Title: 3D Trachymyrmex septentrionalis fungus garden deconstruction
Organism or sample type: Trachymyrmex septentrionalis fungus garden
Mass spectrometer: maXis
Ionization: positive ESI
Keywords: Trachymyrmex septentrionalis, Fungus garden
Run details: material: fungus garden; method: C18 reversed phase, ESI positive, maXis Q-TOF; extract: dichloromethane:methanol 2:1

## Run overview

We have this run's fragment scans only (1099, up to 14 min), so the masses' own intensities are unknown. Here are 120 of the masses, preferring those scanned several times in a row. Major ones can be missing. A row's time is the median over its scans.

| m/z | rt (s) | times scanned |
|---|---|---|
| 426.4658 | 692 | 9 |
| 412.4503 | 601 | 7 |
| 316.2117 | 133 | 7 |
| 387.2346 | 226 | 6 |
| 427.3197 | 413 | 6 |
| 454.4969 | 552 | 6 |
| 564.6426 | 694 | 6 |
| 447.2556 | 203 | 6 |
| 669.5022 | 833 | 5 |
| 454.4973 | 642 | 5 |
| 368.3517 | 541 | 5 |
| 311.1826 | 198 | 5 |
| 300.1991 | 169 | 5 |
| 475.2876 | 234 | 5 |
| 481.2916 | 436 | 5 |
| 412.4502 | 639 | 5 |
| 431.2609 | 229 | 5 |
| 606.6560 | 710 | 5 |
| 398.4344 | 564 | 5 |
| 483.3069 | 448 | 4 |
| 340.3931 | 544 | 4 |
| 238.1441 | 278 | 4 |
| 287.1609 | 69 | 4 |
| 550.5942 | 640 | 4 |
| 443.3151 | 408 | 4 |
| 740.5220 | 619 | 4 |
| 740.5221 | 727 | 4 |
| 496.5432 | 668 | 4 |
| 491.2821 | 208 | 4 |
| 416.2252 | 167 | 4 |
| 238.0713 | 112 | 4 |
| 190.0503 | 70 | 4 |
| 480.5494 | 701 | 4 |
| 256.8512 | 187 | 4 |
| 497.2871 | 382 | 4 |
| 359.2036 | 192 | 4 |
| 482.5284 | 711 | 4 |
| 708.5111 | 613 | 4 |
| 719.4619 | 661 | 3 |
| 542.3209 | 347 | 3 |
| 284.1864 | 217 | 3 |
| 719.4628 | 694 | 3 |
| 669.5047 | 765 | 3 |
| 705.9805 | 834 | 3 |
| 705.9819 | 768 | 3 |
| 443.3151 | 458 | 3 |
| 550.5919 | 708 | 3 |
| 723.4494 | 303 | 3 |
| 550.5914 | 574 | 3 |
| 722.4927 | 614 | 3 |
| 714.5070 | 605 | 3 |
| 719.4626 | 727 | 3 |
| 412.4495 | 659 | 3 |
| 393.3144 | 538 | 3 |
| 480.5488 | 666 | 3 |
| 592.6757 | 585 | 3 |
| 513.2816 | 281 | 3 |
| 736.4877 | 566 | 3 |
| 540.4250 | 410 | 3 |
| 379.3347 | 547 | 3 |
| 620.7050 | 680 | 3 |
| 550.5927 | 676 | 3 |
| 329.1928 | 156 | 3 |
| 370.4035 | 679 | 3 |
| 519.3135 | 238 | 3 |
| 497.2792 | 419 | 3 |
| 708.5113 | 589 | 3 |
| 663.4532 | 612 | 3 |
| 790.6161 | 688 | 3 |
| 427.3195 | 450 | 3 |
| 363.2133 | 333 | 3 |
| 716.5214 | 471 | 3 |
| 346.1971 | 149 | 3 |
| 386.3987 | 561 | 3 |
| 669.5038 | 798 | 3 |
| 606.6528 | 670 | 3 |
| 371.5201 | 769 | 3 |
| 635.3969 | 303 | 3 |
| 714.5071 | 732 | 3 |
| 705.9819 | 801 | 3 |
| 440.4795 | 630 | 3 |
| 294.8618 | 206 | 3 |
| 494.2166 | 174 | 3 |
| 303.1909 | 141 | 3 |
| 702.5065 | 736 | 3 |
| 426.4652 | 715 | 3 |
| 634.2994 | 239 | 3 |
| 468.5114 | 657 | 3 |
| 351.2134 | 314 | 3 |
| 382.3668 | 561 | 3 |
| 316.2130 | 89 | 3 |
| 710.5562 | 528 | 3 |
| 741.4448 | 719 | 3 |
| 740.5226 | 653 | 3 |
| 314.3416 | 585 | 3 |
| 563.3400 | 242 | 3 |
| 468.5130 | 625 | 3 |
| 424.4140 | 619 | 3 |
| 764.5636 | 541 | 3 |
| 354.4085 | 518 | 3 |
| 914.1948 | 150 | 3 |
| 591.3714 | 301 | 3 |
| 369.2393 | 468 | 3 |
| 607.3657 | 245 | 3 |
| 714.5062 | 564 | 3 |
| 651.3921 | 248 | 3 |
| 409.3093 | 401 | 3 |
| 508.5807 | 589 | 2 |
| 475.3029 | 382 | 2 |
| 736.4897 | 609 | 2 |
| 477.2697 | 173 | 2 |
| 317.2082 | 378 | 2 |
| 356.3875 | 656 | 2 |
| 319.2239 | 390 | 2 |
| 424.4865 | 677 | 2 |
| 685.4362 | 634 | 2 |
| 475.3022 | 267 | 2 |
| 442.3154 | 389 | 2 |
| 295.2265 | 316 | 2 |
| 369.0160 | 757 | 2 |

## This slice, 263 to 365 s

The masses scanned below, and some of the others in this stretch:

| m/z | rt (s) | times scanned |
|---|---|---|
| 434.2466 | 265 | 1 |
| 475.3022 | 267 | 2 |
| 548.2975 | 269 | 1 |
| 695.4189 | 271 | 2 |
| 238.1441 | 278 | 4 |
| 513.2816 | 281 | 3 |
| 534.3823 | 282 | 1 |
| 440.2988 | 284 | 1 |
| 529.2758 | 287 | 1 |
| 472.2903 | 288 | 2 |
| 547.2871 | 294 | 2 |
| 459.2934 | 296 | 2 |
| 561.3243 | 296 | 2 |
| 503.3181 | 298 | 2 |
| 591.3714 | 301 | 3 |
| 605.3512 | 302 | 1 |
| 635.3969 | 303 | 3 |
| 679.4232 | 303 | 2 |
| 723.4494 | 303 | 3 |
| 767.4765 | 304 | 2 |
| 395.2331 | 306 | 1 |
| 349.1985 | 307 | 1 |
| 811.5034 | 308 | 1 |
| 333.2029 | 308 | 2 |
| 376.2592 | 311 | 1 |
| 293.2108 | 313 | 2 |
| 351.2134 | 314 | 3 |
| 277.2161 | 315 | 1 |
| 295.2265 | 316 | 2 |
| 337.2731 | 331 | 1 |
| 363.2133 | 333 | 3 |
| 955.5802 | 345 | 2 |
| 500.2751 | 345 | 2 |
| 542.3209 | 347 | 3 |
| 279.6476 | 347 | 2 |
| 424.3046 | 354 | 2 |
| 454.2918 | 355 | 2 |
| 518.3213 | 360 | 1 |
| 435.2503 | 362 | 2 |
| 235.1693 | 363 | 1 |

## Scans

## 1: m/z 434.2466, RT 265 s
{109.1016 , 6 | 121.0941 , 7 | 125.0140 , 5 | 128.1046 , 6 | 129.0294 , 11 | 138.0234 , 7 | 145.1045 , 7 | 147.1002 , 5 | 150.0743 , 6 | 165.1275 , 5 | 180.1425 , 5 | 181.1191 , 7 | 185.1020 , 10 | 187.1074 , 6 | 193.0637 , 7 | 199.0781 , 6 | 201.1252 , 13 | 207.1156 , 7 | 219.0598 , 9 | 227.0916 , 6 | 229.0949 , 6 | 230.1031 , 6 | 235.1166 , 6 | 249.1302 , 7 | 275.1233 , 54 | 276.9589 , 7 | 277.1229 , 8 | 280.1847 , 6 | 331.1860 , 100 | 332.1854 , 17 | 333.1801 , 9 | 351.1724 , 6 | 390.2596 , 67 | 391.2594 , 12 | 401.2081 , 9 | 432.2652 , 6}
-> Mass differences fit CO2 to 390.2596. Small ions: 109.1016 C8H13+.

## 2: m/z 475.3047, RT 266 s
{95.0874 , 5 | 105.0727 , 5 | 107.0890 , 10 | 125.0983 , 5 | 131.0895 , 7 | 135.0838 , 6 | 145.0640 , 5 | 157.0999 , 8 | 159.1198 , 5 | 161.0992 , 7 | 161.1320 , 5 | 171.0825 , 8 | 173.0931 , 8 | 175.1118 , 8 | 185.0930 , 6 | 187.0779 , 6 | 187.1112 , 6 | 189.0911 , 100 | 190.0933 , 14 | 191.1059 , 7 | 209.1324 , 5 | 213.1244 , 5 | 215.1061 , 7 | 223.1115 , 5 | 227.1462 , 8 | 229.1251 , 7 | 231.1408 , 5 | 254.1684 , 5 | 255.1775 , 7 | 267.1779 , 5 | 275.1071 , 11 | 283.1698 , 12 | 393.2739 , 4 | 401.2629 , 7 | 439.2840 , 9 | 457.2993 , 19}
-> Composition C28H43O6+; not identified further. (p = 0.93).
Assigned peaks: m/z 457.2993 C28H41O5+ (H2O lost) | m/z 439.2840 C28H39O4+ (2 H2O lost) | m/z 283.1698 C19H23O2+ (C9H20O4 lost) | m/z 223.1115 C16H15O+ | m/z 215.1061 C14H15O2+ | m/z 209.1324 C16H17+ | m/z 189.0911 C12H13O2+ | m/z 187.1112 C13H15O+ | m/z 175.1118 C12H15O+ | m/z 161.1320 C12H17+

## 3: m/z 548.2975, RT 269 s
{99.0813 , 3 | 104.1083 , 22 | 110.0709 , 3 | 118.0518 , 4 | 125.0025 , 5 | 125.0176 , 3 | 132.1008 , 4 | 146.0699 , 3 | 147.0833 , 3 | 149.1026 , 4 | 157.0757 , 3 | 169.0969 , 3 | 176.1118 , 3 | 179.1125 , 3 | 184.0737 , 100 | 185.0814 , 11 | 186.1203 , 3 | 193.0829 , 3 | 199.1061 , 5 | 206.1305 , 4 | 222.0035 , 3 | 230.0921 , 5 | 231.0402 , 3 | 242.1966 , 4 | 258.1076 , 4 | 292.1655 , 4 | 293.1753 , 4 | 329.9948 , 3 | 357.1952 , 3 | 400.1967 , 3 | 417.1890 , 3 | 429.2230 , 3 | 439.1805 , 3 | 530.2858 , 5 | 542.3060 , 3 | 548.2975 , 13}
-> Tentative composition C26H47NO9P+. (p = 0.67). Likely class: Glycerophospholipids.
Assigned peaks: m/z 548.2975 C26H47NO9P+ (precursor) | m/z 185.0814 C9H13O4+ | m/z 184.0737 C5H15NO4P+ | m/z 104.1083 C5H14NO+

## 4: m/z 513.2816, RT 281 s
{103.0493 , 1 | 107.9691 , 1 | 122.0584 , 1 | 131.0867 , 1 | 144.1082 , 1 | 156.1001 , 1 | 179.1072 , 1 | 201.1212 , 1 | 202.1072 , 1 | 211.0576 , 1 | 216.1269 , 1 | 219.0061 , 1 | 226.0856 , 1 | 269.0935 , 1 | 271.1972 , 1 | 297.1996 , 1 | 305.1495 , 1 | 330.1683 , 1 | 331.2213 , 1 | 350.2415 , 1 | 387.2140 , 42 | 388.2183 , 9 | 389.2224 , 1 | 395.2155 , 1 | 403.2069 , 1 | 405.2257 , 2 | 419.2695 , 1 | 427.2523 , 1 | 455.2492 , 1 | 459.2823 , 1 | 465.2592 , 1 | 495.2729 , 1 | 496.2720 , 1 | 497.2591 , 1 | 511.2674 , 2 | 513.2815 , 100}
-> Likely formula C28H42O7 ([M+Na]+, ion C28H42NaO7+). (p = 0.92).
Assigned peaks: m/z 513.2815 C28H42NaO7+ (precursor) | m/z 405.2257 C21H34NaO6+ (C7H8O lost) | m/z 387.2140 C21H32NaO5+ (C7H10O2 lost)

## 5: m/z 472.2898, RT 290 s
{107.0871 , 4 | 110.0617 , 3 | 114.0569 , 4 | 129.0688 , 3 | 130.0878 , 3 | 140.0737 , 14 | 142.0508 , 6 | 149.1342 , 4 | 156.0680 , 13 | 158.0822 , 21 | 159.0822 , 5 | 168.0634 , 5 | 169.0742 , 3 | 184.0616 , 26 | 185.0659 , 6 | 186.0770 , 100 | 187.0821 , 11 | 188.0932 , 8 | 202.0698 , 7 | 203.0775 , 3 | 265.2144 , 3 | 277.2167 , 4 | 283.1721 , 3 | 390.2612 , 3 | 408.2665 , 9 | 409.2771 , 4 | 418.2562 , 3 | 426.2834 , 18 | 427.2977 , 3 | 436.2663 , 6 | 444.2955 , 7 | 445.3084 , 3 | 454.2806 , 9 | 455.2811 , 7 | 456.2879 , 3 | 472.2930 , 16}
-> Composition C24H42NO8+; not identified further. (p = 0.97).
Assigned peaks: m/z 472.2930 C24H42NO8+ (precursor) | m/z 454.2806 C24H40NO7+ (H2O lost) | m/z 444.2955 C23H42NO7+ (CO lost) | m/z 188.0932 C8H14NO4+ | m/z 186.0770 C8H12NO4+ | m/z 184.0616 C8H10NO4+ | m/z 158.0822 C7H12NO3+ | m/z 142.0508 C6H8NO3+

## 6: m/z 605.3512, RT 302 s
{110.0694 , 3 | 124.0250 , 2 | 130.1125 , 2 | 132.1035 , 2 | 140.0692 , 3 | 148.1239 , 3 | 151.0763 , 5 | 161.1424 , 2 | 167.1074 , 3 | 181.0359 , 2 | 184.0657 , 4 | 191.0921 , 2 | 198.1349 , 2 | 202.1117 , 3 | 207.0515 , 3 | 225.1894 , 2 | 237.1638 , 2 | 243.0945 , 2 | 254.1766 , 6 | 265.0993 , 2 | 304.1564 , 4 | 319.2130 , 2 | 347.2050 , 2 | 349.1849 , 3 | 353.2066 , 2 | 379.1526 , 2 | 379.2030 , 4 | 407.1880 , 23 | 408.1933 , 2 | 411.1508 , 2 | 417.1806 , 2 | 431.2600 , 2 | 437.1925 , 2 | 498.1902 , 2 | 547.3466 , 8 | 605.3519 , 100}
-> Small ions: 132.1035 C6H14NO2+.

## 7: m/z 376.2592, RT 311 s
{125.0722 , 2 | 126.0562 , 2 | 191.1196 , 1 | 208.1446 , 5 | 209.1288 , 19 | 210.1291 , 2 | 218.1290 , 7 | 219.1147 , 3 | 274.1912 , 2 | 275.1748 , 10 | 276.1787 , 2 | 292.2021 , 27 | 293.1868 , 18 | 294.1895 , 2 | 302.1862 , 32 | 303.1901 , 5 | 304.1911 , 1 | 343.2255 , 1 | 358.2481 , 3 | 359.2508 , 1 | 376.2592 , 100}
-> Composition C21H34N3O3+; not identified further. (p = 0.94).
Assigned peaks: m/z 376.2592 C21H34N3O3+ (precursor) | m/z 358.2481 C21H32N3O2+ (H2O lost) | m/z 302.1862 C17H24N3O2+ (C4H10O lost) | m/z 293.1868 C16H25N2O3+ (C5H9N lost) | m/z 292.2021 C16H26N3O2+ (C5H8O lost) | m/z 275.1748 C16H23N2O2+ (C5H11NO lost) | m/z 274.1912 C16H24N3O+ (C5H10O2 lost) | m/z 219.1147 C12H15N2O2+ (C9H19NO lost) | m/z 218.1290 C12H16N3O+ (C9H18O2 lost) | m/z 209.1288 C11H17N2O2+ (C10H17NO lost) | m/z 208.1446 C11H18N3O+ (C10H16O2 lost) | m/z 126.0562 C6H8NO2+ | m/z 125.0722 C6H9N2O+

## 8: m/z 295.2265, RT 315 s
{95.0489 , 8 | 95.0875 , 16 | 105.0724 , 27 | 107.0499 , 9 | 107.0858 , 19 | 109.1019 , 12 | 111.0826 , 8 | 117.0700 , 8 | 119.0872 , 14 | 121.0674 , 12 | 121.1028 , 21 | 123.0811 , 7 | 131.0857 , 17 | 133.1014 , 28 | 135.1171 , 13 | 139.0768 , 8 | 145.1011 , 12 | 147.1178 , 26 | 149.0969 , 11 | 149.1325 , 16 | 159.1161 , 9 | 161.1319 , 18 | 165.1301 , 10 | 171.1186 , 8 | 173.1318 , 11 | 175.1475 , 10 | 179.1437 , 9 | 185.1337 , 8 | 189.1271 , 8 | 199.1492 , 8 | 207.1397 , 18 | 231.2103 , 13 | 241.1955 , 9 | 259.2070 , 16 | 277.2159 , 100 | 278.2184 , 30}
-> Composition C18H31O3+; not identified further. (p = 1.00).
Assigned peaks: m/z 277.2159 C18H29O2+ (H2O lost) | m/z 259.2070 C18H27O+ (2 H2O lost) | m/z 241.1955 C18H25+ (3 H2O lost) | m/z 231.2103 C17H27+ (CH2O2 + H2O lost) | m/z 207.1397 C13H19O2+ (C5H12O lost) | m/z 199.1492 C15H19+ | m/z 179.1437 C12H19O+ (C6H12O2 lost) | m/z 149.1325 C11H17+ (C7H14O3 lost) | m/z 149.0969 C10H13O+ (C8H18O2 lost) | m/z 147.1178 C11H15+ (C7H16O3 lost) | m/z 145.1011 C11H13+ | m/z 139.0768 C8H11O2+ (C10H20O lost) | m/z 135.1171 C10H15+ (C8H16O3 lost) | m/z 133.1014 C10H13+ (C8H18O3 lost) | m/z 131.0857 C10H11+ | m/z 123.0811 C8H11O+ (C10H20O2 lost) | m/z 117.0700 C9H9+ | m/z 109.1019 C8H13+ (C10H18O3 lost) | m/z 107.0858 C8H11+ (C10H20O3 lost) | m/z 107.0499 C7H7O+ (C11H24O2 lost) | m/z 95.0489 C6H7O+

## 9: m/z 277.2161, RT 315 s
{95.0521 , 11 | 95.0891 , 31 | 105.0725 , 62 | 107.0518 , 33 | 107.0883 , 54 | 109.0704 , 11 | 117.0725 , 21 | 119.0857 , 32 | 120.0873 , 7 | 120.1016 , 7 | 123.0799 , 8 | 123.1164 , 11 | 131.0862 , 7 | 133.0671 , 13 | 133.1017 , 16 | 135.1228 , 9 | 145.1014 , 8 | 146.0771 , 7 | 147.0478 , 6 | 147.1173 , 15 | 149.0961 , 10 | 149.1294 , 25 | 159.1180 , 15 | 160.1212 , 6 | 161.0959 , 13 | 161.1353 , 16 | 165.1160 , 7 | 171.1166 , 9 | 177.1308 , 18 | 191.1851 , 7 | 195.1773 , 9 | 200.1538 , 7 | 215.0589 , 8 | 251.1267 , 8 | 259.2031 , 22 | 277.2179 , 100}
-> Composition C18H29O2+; not identified further. Much of the strong signal is not assigned to this ion.

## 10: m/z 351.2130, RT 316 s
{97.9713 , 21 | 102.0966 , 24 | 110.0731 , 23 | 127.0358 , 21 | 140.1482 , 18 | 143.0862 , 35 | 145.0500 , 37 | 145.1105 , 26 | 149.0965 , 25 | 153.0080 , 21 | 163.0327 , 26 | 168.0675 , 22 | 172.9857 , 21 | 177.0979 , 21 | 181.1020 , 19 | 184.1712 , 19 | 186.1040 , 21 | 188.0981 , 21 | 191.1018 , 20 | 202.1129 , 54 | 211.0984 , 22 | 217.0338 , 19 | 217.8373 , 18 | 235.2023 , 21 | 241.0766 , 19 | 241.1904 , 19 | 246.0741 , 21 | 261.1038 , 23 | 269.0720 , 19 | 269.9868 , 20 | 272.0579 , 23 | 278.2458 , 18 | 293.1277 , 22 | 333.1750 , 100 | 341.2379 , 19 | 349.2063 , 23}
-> Tentative composition C18H32NaO5+. This scan alone may not settle the call.

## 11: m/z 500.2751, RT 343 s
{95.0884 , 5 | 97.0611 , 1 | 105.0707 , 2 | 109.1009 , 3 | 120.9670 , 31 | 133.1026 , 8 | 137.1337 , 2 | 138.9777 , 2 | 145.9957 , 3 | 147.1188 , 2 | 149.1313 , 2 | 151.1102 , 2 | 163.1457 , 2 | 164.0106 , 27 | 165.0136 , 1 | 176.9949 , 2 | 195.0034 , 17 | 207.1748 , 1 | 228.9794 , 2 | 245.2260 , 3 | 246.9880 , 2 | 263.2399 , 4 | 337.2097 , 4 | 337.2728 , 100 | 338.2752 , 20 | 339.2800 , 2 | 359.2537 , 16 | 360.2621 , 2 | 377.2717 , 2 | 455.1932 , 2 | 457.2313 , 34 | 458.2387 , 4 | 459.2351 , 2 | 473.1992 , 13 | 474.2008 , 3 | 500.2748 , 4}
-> [M+Na]+ of LPE 18:2, C23H44NO7P. (p = 0.90).
Assigned peaks: m/z 500.2748 C23H44NNaO7P+ (precursor) | m/z 457.2313 C21H39NaO7P+ (C2H5N lost) | m/z 195.0034 C3H9NaO6P+ | m/z 133.1026 C10H13+

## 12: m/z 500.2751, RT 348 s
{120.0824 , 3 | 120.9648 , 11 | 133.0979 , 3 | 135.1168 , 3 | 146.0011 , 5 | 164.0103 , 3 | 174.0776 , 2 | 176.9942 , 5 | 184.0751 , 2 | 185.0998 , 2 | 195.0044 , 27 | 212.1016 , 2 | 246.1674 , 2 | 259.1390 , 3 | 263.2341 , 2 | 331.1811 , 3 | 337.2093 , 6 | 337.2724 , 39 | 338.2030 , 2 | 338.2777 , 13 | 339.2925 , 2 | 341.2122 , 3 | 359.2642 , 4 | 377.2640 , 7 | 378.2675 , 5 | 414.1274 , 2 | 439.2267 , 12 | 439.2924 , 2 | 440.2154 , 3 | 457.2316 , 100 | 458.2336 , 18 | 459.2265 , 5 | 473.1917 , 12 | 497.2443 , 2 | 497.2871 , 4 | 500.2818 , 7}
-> Likely formula C23H44NO7P ([M+Na]+, ion C23H44NNaO7P+). (p = 0.96).
Assigned peaks: m/z 500.2818 C23H44NNaO7P+ (precursor) | m/z 457.2316 C21H39NaO7P+ (C2H5N lost) | m/z 337.2724 C19H38NaO3+ (C4H6NO4P lost) | m/z 195.0044 C3H9NaO6P+ | m/z 146.0011 C4H5NO3P+

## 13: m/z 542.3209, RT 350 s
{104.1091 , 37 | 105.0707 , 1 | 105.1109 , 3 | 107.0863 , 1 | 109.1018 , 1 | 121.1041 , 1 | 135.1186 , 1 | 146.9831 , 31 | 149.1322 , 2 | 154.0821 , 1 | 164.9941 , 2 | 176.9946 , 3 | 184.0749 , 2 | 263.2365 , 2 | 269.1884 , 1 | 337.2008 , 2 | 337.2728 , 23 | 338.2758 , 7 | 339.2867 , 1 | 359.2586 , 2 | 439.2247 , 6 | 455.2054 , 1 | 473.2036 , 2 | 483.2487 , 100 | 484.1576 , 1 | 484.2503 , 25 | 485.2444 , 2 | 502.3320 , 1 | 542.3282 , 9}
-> Likely formula C26H50NO7P ([M+Na]+, ion C26H50NNaO7P+). (p = 0.99).
Assigned peaks: m/z 542.3282 C26H50NNaO7P+ (precursor) | m/z 483.2487 C23H41NaO7P+ (C3H9N lost) | m/z 439.2247 C21H37NaO6P+ (C5H13NO lost) | m/z 146.9831 C2H5NaO4P+

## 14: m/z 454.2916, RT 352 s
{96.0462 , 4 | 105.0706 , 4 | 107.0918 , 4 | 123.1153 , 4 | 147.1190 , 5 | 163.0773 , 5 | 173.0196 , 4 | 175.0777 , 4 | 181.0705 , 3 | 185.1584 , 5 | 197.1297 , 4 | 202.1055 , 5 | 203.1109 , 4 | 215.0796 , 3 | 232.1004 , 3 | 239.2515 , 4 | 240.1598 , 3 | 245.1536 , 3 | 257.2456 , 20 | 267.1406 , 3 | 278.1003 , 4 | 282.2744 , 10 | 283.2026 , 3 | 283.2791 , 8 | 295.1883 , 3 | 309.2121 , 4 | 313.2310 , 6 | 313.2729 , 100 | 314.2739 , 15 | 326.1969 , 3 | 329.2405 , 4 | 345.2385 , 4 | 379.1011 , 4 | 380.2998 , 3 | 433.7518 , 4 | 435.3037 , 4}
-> [M+H]+ of LPE 16:0, C21H44NO7P (rule-based lipid annotation).
Assigned peaks: m/z 313.2729 C19H37O3+ (C2H8NO4P lost) | m/z 197.1297 C8H22O3P+ | m/z 105.0706 C8H9+

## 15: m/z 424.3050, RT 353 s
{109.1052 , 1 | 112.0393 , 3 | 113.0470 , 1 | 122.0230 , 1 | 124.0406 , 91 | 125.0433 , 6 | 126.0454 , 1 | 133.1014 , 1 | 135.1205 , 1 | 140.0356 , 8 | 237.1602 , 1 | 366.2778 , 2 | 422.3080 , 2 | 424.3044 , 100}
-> Composition C24H42NO5+; not identified further. (p = 0.91).
Assigned peaks: m/z 424.3044 C24H42NO5+ (precursor) | m/z 140.0356 C6H6NO3+ | m/z 124.0406 C6H6NO2+

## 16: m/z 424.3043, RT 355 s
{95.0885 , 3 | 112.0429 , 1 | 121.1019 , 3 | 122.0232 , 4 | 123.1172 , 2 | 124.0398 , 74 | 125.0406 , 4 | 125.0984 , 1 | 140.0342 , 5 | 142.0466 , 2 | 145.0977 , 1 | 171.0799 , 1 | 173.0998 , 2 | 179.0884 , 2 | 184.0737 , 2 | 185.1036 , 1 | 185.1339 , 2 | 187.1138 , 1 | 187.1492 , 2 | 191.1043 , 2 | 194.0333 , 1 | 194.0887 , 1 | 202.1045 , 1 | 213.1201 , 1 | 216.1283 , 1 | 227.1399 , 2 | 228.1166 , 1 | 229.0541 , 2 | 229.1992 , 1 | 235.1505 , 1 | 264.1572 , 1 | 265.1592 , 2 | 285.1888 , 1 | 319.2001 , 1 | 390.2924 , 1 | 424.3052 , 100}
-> Composition C24H42NO5+; not identified further. (p = 0.91).
Assigned peaks: m/z 424.3052 C24H42NO5+ (precursor) | m/z 140.0342 C6H6NO3+ | m/z 124.0398 C6H6NO2+ | m/z 122.0232 C6H4NO2+

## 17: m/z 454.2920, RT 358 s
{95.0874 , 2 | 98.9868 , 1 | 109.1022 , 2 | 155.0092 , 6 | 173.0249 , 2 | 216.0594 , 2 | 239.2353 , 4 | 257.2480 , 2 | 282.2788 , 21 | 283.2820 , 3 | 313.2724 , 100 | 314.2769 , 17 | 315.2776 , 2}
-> Lipid: LPE 16:0 (C21H44NO7P, [M+H]+). Branching and the place of the chain on the backbone are not determined.
Assigned peaks: m/z 282.2788 C18H36NO+ (C3H9O6P lost)

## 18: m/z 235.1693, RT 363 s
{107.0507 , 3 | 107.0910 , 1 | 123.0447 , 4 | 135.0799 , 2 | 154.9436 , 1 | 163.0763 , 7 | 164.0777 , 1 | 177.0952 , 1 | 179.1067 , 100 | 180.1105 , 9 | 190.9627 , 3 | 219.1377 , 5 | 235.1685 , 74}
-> Best structure, with high confidence: 3,5-Ditert-butyl-4-hydroxybenzaldehyde, CC(C)(C)c1cc(C=O)cc(C(C)(C)C)c1O (C15H22O2, [M+H]+). (p = 0.91).
Possible structures for C15H22O2 [M+H]+ (probability): 3,5-Ditert-butyl-4-hydroxybenzaldehyde, CC(C)(C)c1cc(C=O)cc(C(C)(C)C)c1O (0.91) | 3,5-Di-tert-butylsalicylaldehyde, CC(C)(C)c1cc(C=O)c(O)c(C(C)(C)C)c1 (0.05) | none of these (0.04)
Assigned peaks: m/z 235.1685 C15H23O2+ (precursor) | m/z 219.1377 C14H19O2+ (CH4 lost) | m/z 179.1067 C11H15O2+ (piece *c1cc(C=O)cc(C(C)(C)C)c1O) | m/z 163.0763 C10H11O2+ (C5H12 lost)

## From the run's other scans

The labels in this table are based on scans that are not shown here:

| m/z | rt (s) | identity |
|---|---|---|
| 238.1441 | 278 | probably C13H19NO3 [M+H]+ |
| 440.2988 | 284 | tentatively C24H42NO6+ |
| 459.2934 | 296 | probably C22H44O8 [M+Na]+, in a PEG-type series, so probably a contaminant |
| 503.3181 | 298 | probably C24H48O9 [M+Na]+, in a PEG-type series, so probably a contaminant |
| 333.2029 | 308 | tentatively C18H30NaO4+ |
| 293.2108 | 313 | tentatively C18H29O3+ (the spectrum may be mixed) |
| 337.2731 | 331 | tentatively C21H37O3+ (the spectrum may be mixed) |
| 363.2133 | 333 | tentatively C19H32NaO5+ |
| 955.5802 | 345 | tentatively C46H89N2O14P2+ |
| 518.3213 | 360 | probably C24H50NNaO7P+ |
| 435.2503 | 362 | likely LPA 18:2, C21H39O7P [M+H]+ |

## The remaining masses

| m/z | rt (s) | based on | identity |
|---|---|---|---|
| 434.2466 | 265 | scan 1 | unlabelled |
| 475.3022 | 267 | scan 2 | C28H43O6+ |
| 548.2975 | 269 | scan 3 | tentatively C26H47NO9P+ |
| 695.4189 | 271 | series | probably a PEG-type polymer or detergent, in a series with steps of C2H4O |
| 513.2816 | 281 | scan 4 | probably C28H42O7 [M+Na]+ |
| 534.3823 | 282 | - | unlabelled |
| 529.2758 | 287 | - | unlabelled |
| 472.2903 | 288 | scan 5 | C24H42NO8+ |
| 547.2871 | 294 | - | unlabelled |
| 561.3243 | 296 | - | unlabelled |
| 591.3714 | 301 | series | probably a PEG-type polymer or detergent, in a series with steps of C2H4O |
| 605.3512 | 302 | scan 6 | unlabelled |
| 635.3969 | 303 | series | probably a PEG-type polymer or detergent, in a series with steps of C2H4O |
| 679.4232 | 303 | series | probably a PEG-type polymer or detergent, in a series with steps of C2H4O |
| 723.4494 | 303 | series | probably a PEG-type polymer or detergent, in a series with steps of C2H4O |
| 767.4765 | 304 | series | probably a PEG-type polymer or detergent, in a series with steps of C2H4O |
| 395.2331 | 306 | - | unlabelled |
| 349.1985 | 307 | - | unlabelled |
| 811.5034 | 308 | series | probably a PEG-type polymer or detergent, in a series with steps of C2H4O |
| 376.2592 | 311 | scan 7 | C21H34N3O3+ |
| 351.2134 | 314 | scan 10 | tentatively C18H32NaO5+ |
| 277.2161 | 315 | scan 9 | probably C18H29O2+ (the spectrum may be mixed) |
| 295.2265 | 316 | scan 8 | C18H31O3+ |
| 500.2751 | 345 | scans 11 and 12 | LPE 18:2, C23H44NO7P [M+Na]+ |
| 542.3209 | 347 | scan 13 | probably C26H50NO7P [M+Na]+ |
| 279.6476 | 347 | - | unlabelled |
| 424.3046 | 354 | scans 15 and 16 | C24H42NO5+ |
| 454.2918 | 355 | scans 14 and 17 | LPE 16:0, C21H44NO7P [M+H]+ |
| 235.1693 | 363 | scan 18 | 3,5-Ditert-butyl-4-hydroxybenzaldehyde, C15H22O2 [M+H]+, usually a lab contaminant |